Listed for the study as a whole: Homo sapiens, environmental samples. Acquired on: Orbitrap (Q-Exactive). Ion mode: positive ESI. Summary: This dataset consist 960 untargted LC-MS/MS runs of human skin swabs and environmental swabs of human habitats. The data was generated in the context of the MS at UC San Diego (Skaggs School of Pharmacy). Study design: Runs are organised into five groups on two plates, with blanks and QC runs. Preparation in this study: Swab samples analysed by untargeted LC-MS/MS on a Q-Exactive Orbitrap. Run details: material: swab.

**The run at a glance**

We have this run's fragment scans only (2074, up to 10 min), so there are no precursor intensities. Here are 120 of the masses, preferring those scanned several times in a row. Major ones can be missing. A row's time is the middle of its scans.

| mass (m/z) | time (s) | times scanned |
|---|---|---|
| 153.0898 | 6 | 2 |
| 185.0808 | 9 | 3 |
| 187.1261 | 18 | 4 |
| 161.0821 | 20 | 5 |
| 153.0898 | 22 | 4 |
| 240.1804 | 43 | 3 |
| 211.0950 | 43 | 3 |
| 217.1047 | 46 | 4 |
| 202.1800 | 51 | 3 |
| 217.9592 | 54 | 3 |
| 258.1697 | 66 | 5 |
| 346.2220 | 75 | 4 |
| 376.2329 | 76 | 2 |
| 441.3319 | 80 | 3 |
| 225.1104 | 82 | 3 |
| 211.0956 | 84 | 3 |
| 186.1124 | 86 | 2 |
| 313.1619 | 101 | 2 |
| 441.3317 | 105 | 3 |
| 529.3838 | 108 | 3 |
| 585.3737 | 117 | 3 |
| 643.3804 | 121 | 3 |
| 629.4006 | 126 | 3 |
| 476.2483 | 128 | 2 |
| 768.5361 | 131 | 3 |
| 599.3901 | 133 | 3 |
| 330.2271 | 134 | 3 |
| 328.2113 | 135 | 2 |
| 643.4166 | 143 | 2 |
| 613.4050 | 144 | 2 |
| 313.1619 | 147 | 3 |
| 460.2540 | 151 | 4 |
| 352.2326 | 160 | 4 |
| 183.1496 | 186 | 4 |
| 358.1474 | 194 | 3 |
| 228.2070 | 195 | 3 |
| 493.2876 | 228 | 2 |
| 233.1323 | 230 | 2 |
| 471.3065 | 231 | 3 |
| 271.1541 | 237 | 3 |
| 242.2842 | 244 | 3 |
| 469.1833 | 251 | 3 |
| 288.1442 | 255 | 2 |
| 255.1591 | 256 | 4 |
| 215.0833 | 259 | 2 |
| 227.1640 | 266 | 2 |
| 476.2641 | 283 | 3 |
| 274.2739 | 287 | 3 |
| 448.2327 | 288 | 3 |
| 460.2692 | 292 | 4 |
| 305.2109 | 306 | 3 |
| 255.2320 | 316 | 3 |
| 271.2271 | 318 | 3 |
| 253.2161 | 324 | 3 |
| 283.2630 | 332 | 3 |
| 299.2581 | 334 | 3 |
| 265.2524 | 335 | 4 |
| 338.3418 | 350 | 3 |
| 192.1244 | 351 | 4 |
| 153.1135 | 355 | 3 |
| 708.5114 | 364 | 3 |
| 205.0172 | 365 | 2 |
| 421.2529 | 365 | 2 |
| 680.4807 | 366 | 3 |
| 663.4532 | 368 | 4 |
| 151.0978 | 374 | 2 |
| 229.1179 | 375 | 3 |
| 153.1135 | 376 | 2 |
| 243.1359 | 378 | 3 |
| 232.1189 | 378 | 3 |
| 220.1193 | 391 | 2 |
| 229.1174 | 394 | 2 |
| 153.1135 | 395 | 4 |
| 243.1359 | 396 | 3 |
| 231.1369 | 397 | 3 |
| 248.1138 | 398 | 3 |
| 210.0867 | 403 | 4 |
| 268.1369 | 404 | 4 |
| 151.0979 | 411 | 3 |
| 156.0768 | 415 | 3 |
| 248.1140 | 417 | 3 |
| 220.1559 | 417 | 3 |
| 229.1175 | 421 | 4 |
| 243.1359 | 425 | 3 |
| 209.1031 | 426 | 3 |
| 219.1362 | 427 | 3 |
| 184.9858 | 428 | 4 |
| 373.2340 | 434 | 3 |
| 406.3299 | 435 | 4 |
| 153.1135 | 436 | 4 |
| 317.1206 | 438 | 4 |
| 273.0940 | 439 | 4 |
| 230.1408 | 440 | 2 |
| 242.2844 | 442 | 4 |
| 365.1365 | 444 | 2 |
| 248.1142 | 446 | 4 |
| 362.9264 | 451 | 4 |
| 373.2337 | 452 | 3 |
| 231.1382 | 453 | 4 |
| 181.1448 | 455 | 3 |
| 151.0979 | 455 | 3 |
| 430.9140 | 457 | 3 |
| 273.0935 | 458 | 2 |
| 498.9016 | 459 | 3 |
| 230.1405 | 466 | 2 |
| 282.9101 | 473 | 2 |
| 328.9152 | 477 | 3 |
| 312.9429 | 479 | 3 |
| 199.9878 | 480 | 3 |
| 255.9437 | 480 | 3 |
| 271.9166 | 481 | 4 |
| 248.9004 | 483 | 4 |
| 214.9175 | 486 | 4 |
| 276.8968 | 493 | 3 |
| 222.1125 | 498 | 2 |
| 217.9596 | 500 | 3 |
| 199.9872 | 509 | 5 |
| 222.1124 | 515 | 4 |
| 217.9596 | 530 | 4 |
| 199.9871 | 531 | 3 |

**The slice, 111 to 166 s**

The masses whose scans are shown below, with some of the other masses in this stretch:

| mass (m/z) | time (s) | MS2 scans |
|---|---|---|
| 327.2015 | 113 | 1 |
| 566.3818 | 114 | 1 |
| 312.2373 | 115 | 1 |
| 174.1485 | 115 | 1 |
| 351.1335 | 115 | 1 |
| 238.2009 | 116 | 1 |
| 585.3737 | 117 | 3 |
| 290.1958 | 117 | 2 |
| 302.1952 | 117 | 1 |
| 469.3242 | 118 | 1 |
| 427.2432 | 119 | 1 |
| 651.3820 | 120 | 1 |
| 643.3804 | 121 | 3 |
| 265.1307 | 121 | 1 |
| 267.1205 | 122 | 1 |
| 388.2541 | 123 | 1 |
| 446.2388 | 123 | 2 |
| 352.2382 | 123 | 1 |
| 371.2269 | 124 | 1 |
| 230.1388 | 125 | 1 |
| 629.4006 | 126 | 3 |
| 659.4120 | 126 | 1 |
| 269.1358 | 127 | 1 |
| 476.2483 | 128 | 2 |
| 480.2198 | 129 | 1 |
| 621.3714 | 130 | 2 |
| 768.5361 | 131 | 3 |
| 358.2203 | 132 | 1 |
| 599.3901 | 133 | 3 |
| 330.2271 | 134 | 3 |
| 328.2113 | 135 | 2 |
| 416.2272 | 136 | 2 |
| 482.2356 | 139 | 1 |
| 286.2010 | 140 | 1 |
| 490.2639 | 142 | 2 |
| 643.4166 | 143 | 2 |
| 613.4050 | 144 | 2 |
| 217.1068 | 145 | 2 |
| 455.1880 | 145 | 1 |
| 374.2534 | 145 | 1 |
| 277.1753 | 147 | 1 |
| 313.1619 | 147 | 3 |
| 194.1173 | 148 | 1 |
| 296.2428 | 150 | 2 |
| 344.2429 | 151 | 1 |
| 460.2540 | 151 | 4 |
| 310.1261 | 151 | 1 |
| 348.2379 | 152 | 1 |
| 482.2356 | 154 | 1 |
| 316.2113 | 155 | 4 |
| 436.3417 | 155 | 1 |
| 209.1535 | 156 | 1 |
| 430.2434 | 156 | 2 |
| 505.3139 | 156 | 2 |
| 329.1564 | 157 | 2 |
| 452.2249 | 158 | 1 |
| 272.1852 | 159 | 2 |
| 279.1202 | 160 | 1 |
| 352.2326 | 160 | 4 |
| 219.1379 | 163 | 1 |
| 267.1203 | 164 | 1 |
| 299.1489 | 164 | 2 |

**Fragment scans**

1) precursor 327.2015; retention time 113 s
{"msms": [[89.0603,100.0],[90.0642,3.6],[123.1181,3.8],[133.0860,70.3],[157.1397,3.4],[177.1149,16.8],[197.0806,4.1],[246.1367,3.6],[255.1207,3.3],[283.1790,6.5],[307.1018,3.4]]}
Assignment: [M+H]+ of C14H30O8: heptaethylene glycol, OCCOCCOCCOCCOCCOCCOCCO. Estimated probability 0.91. Likely class: Organooxygen compounds. This scan alone may not settle the call.
Possible structures for C14H30O8 [M+H]+ (probability):
0.91 heptaethylene glycol, OCCOCCOCCOCCOCCOCCOCCO
0.09 not listed
Assigned peaks:
133.0860 = C6H13O3+
89.0603 = C4H9O2+

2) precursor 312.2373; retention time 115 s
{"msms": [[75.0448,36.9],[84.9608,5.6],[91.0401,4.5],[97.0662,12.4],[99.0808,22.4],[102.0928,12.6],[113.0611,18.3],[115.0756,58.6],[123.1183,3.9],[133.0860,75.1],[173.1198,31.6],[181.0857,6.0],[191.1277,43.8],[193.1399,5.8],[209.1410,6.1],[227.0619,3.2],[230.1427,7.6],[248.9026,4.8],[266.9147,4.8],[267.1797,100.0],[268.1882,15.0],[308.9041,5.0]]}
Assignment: Likely formula C14H30O6 ([M+NH4]+, ion C14H34NO6+). This scan alone may not settle the call. Estimated probability 0.81.
Assigned peaks:
267.1797 = C12H27O6+
133.0860 = C6H13O3+
115.0756 = C6H11O2+
99.0808 = C6H11O+
91.0401 = C3H7O3+
75.0448 = C3H7O2+

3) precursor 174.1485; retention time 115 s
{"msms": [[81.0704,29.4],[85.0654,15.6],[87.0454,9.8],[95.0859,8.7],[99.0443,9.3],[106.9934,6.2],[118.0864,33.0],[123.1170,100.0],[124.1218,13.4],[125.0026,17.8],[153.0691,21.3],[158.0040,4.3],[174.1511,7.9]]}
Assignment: Tentative composition C9H20NO2+. The call may need more than this one scan.

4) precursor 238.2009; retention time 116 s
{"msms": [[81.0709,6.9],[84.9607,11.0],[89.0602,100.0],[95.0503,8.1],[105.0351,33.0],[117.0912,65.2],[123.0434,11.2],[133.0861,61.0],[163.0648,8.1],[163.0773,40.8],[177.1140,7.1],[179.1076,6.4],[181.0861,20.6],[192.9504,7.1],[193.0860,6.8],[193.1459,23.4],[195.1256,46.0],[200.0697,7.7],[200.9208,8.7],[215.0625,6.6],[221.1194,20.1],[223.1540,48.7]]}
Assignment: Likely formula C11H24O4 ([M+NH4]+, ion C11H28NO4+). Some main peaks are unassigned, so the spectrum may be mixed.

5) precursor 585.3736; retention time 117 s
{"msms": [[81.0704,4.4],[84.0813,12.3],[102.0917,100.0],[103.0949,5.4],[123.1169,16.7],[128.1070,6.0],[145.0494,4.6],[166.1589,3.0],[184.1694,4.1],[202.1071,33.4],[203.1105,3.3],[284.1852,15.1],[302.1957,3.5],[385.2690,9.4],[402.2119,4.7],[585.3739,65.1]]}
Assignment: Tentative composition C30H53N2O9+. Estimated probability 0.69.
Possible structures for C30H52N2O9 [M+H]+ (probability):
0.10 CC1(C)CC(OC(=O)CCC(=O)OC2CC(C)(C)N(CCOC(=O)CCC(=O)O)C(C)(C)C2)CC(C)(C)N1CCO (in silico)
0.90 not listed
Assigned peaks:
585.3739 = precursor
402.2119 = C19H32NO8+
385.2690 = C20H37N2O5+
284.1852 = C15H26NO4+
202.1071 = C9H16NO4+
184.1694 = C11H22NO+
145.0494 = C6H9O4+
128.1070 = C7H14NO+
102.0917 = C5H12NO+
84.0813 = C5H10N+
81.0704 = C6H9+

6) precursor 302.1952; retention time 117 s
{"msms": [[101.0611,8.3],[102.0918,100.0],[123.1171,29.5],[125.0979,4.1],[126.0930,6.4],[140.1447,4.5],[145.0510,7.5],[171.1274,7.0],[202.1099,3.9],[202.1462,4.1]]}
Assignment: Small ions: 102.0918 C5H12NO+. Candidate ion formulas, none certain: C15H28NO5+ 0.13.

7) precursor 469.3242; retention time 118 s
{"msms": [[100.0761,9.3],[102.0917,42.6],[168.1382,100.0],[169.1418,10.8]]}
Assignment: Small ions: 102.0917 C5H12NO+, 100.0761 C5H10NO+. Candidate ion formulas, none certain: C29H45N2OS+ 0.18.

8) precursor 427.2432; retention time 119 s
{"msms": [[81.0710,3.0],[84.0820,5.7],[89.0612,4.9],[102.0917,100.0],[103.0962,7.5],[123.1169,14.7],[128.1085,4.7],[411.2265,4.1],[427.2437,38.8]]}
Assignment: Small ions: 102.0917 C5H12NO+. Candidate ion formulas, none certain: C21H35N2O7+ 0.11.

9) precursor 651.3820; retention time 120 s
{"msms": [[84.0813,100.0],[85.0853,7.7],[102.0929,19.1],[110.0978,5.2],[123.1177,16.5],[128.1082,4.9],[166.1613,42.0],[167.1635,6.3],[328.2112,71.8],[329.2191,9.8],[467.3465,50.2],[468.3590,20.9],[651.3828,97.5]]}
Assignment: Small ions: 84.0813 C5H10N+.

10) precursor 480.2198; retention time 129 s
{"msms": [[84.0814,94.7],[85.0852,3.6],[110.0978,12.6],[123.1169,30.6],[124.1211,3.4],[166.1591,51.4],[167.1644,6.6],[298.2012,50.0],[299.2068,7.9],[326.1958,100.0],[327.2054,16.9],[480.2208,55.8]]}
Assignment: Small ions: 166.1591 C11H20N+, 84.0814 C5H10N+. Candidate ion formulas, none certain: C22H35NNaO9+ 0.42.

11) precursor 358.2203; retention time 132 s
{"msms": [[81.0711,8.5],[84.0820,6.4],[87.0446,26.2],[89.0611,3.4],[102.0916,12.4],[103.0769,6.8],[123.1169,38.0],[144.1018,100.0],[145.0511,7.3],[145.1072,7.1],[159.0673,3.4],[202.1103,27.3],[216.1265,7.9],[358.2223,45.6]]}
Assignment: Small ions: 145.0511 C7H5N4+, 102.0916 C5H12NO+, 87.0446 C4H7O2+.

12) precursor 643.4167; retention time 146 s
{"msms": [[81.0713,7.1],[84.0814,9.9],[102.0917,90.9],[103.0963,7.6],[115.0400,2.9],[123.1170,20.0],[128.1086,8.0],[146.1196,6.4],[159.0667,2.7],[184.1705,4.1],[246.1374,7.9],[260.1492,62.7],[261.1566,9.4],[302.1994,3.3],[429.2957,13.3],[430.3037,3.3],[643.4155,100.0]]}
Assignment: Small ions: 102.0917 C5H12NO+, 84.0814 C5H10N+.

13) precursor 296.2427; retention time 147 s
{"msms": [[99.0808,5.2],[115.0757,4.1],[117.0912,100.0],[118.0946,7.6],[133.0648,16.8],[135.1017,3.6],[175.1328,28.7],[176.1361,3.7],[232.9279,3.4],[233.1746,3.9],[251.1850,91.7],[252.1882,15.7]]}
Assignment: [M+NH4]+ of C14H30O5; best candidate, uncertain: CCOCC(C)OCC(C)OCC(C)OCC(C)O. Estimated probability 0.61. Likely class: Organooxygen compounds.
Possible structures for C14H30O5 [M+NH4]+ (probability):
0.61 CCOCC(C)OCC(C)OCC(C)OCC(C)O
0.06 2-[2-[2-(2-ethoxypropoxy)propoxy]propoxy]propan-1-ol, CCOC(C)COC(C)COC(C)COC(C)CO
0.33 not listed
Assigned peaks:
251.1850 = C12H27O5+
117.0912 = C6H13O2+
115.0757 = C6H11O2+
99.0808 = C6H11O+

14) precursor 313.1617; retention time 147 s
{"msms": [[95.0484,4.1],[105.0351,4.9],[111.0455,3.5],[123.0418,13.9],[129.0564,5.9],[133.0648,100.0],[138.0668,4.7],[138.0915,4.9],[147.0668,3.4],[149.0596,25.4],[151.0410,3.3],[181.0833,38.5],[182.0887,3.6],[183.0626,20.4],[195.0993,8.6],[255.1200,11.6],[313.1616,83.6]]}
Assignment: Not annotated.

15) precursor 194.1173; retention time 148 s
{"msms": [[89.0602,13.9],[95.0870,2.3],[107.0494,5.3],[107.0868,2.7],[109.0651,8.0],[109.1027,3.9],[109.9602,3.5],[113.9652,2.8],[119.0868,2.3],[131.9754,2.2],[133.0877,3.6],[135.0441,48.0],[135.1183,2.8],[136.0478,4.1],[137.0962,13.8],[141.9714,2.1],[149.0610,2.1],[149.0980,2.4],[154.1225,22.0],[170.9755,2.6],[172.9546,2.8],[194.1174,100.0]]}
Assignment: Likely formula C11H15NO2 ([M+H]+, ion C11H16NO2+). Estimated probability 0.84.
Assigned peaks:
194.1174 = precursor
149.0610 = C9H9O2+
137.0962 = C9H13O+
135.0441 = C8H7O2+
119.0868 = C9H11+
109.0651 = C7H9O+
107.0868 = C8H11+
107.0494 = C7H7O+

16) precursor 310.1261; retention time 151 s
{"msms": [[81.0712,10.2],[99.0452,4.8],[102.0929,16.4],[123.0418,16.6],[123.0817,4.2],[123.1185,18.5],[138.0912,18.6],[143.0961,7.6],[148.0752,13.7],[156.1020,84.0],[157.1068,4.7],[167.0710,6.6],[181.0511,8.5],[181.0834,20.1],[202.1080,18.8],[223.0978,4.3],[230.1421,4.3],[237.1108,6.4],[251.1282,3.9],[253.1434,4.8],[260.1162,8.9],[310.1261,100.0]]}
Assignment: Tentative composition C13H21NNaO6+. Estimated probability 0.58.
Assigned peaks:
310.1261 = precursor
237.1108 = C11H18NaO4+
223.0978 = C12H15O4+
202.1080 = C9H16NO4+
181.0834 = C8H14NaO3+
167.0710 = C9H11O3+
156.1020 = C8H14NO2+
148.0752 = C9H10NO+
138.0912 = C8H12NO+
123.0817 = C8H11O+
123.0418 = C5H8NaO2+
99.0452 = C5H7O2+

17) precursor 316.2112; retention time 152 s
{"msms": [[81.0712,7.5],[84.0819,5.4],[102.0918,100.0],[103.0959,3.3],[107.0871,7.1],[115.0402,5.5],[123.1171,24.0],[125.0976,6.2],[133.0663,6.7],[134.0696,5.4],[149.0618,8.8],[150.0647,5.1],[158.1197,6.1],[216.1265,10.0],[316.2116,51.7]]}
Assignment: Likely formula C16H29NO5 ([M+H]+, ion C16H30NO5+). This scan alone may not settle the call. Estimated probability 0.91.
Possible structures for C16H29NO5 [M+H]+ (probability):
0.40 COC(=O)CCC(=O)OCCN1C(C)(C)CC(O)CC1(C)C
0.04 C=C(CC(=O)OC)OOCCN1C(C)(C)CC(O)CC1(C)C
0.56 not listed
Assigned peaks:
316.2116 = precursor
115.0402 = C5H7O3+
102.0918 = C5H12NO+
84.0819 = C5H10N+

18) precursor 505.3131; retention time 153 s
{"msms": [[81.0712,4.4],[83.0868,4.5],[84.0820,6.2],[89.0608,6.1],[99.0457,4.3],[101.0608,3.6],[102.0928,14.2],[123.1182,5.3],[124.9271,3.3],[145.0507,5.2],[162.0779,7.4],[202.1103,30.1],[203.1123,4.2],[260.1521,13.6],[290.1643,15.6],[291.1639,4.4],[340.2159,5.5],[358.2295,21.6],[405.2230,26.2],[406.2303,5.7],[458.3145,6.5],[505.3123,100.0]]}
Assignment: Small ions: 162.0779 C7H8N5+, 101.0608 C5H9O2+.

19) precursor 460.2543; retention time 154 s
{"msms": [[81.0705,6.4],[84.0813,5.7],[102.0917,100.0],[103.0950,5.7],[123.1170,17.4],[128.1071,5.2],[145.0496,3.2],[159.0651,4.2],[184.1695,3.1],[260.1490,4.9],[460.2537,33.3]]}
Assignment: Tentative composition C22H38NO9+. This scan alone may not settle the call. Estimated probability 0.69.
Possible structures for C22H37NO9 [M+H]+ (probability):
0.11 COC(=O)CCC(=O)OCCOC(=O)CCC(=O)OCCN1C(C)(C)CC(O)CC1(C)C (in silico)
0.89 not listed
Assigned peaks:
460.2537 = precursor
260.1490 = C12H22NO5+
159.0651 = C7H11O4+
128.1071 = C7H14NO+
102.0917 = C5H12NO+
84.0813 = C5H10N+
81.0705 = C6H9+

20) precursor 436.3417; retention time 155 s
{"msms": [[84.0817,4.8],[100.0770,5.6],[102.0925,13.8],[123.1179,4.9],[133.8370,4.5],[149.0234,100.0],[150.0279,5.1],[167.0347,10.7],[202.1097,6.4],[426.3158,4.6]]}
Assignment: Likely formula C26H42O4 ([M+NH4]+, ion C26H46NO4+). Estimated probability 0.81. Likely class: Benzene and substituted derivatives.
Possible structures for C26H42O4 [M+NH4]+ (probability):
0.10 Dinonyl phthalate, CCCCCCCCCOC(=O)c1ccccc1C(=O)OCCCCCCCCC
0.03 dinonan-2-yl benzene-1,3-dicarboxylate, CCCCCCCC(C)OC(=O)c1cccc(C(=O)OC(C)CCCCCCC)c1
0.03 Di(2,6-dimethyl-4-heptyl) phthalate, CC(C)CC(CC(C)C)OC(=O)c1ccccc1C(=O)OC(CC(C)C)CC(C)C
0.84 not listed
Assigned peaks:
167.0347 = C8H7O4+
149.0234 = C8H5O3+

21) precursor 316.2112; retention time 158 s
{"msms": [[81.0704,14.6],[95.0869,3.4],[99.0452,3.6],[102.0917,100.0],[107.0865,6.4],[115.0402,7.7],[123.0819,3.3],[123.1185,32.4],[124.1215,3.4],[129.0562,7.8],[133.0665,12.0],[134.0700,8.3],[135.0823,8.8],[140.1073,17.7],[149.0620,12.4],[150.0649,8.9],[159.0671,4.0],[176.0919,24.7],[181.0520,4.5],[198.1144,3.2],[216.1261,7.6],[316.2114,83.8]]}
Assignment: Tentative composition C16H30NO5+. Estimated probability 0.65.
Possible structures for C16H29NO5 [M+H]+ (probability):
0.41 COC(=O)CCC(=O)OCCN1C(C)(C)CC(O)CC1(C)C
0.03 C=C(CC(=O)OC)OOCCN1C(C)(C)CC(O)CC1(C)C
0.56 not listed
Assigned peaks:
316.2114 = precursor
176.0919 = C7H14NO4+
140.1073 = C8H14NO+
115.0402 = C5H7O3+
107.0865 = C8H11+
102.0917 = C5H12NO+
81.0704 = C6H9+

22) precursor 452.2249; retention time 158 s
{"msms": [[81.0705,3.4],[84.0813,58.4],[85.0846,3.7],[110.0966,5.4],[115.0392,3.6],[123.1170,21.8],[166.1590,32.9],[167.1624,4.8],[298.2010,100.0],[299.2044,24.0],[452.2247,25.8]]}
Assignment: [M+Na]+ of C21H35NO8; best candidate, uncertain: COC(=O)CCC(=O)OCCN1C(C)(C)CC(OC(=O)CCC(=O)OC)CC1(C)C. Estimated probability 0.52.
Possible structures for C21H35NO8 [M+Na]+ (probability):
0.52 COC(=O)CCC(=O)OCCN1C(C)(C)CC(OC(=O)CCC(=O)OC)CC1(C)C
0.48 not listed
Assigned peaks:
452.2247 = precursor
166.1590 = C11H20N+
110.0966 = C7H12N+
84.0813 = C5H10N+

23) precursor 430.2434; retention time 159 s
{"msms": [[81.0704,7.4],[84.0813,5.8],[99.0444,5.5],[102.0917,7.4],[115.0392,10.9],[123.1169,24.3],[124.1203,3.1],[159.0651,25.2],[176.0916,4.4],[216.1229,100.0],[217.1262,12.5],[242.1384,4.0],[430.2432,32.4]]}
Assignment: Elutes with scan 22, and together they fit one molecule, C21H35NO8, as [M+Na]+ there and [M+H]+ here. [M+H]+ of C21H35NO8, probably COC(=O)CCC(=O)OCCN1C(C)(C)CC(OC(=O)CCC(=O)OC)CC1(C)C. Estimated probability 0.78. Likely class: Carboxylic acids and derivatives.
Possible structures for C21H35NO8 [M+H]+ (probability):
0.78 COC(=O)CCC(=O)OCCN1C(C)(C)CC(OC(=O)CCC(=O)OC)CC1(C)C
0.22 not listed
Assigned peaks:
430.2432 = precursor
242.1384 = C12H20NO4+
216.1229 = C10H18NO4+
176.0916 = C7H14NO4+
159.0651 = C7H11O4+
115.0392 = C5H7O3+
102.0917 = C5H12NO+
99.0444 = C5H7O2+
84.0813 = C5H10N+ tetrahydropyridinium (piperidine type)
81.0704 = C6H9+

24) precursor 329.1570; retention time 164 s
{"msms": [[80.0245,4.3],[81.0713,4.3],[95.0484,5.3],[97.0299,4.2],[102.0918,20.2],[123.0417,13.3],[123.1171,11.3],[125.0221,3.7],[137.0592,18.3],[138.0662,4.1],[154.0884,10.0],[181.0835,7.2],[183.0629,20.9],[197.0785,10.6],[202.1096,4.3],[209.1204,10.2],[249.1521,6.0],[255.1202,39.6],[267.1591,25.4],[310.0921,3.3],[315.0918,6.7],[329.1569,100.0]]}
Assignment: Likely formula C14H26O7 ([M+Na]+, ion C14H26NaO7+). This scan alone may not settle the call. Estimated probability 0.77.
Assigned peaks:
329.1569 = precursor
255.1202 = C11H20NaO5+
197.0785 = C8H14NaO4+
183.0629 = C7H12NaO4+
181.0835 = C8H14NaO3+
137.0592 = C8H9O2+
125.0221 = C4H6NaO3+
123.0417 = C5H8NaO2+
95.0484 = C6H7O+

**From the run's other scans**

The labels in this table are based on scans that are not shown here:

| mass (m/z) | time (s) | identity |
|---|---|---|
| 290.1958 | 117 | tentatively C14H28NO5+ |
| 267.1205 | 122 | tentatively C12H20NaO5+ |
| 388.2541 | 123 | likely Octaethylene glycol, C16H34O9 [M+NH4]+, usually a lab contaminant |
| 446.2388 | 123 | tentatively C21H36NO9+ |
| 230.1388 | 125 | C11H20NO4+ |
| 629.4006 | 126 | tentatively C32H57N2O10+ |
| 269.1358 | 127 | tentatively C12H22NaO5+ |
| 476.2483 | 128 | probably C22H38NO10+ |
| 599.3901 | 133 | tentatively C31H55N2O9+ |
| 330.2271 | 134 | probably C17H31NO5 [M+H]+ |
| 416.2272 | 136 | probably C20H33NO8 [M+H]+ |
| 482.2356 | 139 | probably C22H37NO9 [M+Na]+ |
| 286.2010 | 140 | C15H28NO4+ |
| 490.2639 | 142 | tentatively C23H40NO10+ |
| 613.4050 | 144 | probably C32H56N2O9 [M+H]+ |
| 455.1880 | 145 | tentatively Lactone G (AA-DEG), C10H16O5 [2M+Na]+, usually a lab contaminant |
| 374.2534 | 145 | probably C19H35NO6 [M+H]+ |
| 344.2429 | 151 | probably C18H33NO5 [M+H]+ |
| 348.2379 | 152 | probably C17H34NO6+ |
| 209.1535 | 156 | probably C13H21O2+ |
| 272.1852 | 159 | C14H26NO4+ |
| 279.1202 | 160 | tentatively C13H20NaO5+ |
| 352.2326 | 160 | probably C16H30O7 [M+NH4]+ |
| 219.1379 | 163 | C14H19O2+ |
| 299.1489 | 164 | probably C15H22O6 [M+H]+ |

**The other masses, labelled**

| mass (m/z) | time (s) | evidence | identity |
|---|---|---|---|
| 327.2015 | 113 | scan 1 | likely heptaethylene glycol, C14H30O8 [M+H]+, usually a lab contaminant |
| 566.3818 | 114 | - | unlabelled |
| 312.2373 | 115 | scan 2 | probably C14H30O6 [M+NH4]+ |
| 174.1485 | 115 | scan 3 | tentatively C9H20NO2+ |
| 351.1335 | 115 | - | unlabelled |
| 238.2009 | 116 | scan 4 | probably C11H24O4 [M+NH4]+ (the spectrum may be mixed) |
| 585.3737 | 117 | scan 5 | tentatively C30H53N2O9+ |
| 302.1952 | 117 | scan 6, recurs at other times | unlabelled (perhaps background, or a peak's tail) |
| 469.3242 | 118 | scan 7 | unlabelled |
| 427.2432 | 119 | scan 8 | unlabelled |
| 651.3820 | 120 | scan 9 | unlabelled |
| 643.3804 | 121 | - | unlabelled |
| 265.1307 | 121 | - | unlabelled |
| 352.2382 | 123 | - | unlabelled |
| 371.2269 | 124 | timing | probably [M+H]+ of the molecule that gives 388.2541 (likely Octaethylene glycol), usually a lab contaminant |
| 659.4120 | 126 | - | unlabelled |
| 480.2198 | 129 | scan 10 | unlabelled |
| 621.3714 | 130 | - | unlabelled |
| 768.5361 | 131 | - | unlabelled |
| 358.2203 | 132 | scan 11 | unlabelled |
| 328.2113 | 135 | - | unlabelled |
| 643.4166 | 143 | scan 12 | unlabelled |
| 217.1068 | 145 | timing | probably [M+H]+ of the molecule that gives 455.1880 (tentatively Lactone G (AA-DEG)), usually a lab contaminant |
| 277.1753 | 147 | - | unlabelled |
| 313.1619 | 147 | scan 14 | unlabelled |
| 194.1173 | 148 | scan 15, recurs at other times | probably C11H15NO2 [M+H]+ (perhaps background, or a peak's tail) |
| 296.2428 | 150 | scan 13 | tentatively CCOCC(C)OCC(C)OCC(C)OCC(C)O, C14H30O5 [M+NH4]+, usually a lab contaminant |
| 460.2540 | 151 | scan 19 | tentatively C22H38NO9+ |
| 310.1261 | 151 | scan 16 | tentatively C13H21NNaO6+ |
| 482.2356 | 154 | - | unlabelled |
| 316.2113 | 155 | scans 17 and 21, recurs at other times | probably C16H29NO5 [M+H]+ (perhaps background, or a peak's tail) |
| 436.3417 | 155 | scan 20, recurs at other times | probably C26H42O4 [M+NH4]+ (perhaps background, or a peak's tail) |
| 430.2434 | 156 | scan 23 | likely COC(=O)CCC(=O)OCCN1C(C)(C)CC(OC(=O)CCC(=O)OC)CC1(C)C, C21H35NO8 [M+H]+, usually a lab contaminant |
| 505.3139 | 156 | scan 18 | unlabelled |
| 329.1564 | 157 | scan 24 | probably C14H26O7 [M+Na]+ |
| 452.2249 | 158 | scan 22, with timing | probably [M+Na]+ of the molecule that gives 430.2434 (C21H35NO8), usually a lab contaminant |
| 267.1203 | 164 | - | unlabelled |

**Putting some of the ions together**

- At 123 s, 2 masses probably come from one molecule, likely Octaethylene glycol (C16H34O9), usually a lab contaminant: 388.2541 [M+NH4]+ and 371.2269 [M+H]+.
- At 145 s, 2 masses probably come from one molecule, tentatively Lactone G (AA-DEG) (C10H16O5), usually a lab contaminant: 455.1880 [2M+Na]+ and 217.1068 [M+H]+.
- At 156 s, 2 masses probably come from one molecule, likely COC(=O)CCC(=O)OCCN1C(C)(C)CC(OC(=O)CCC(=O)OC)CC1(C)C (C21H35NO8), usually a lab contaminant: 430.2434 [M+H]+ and 452.2249 [M+Na]+.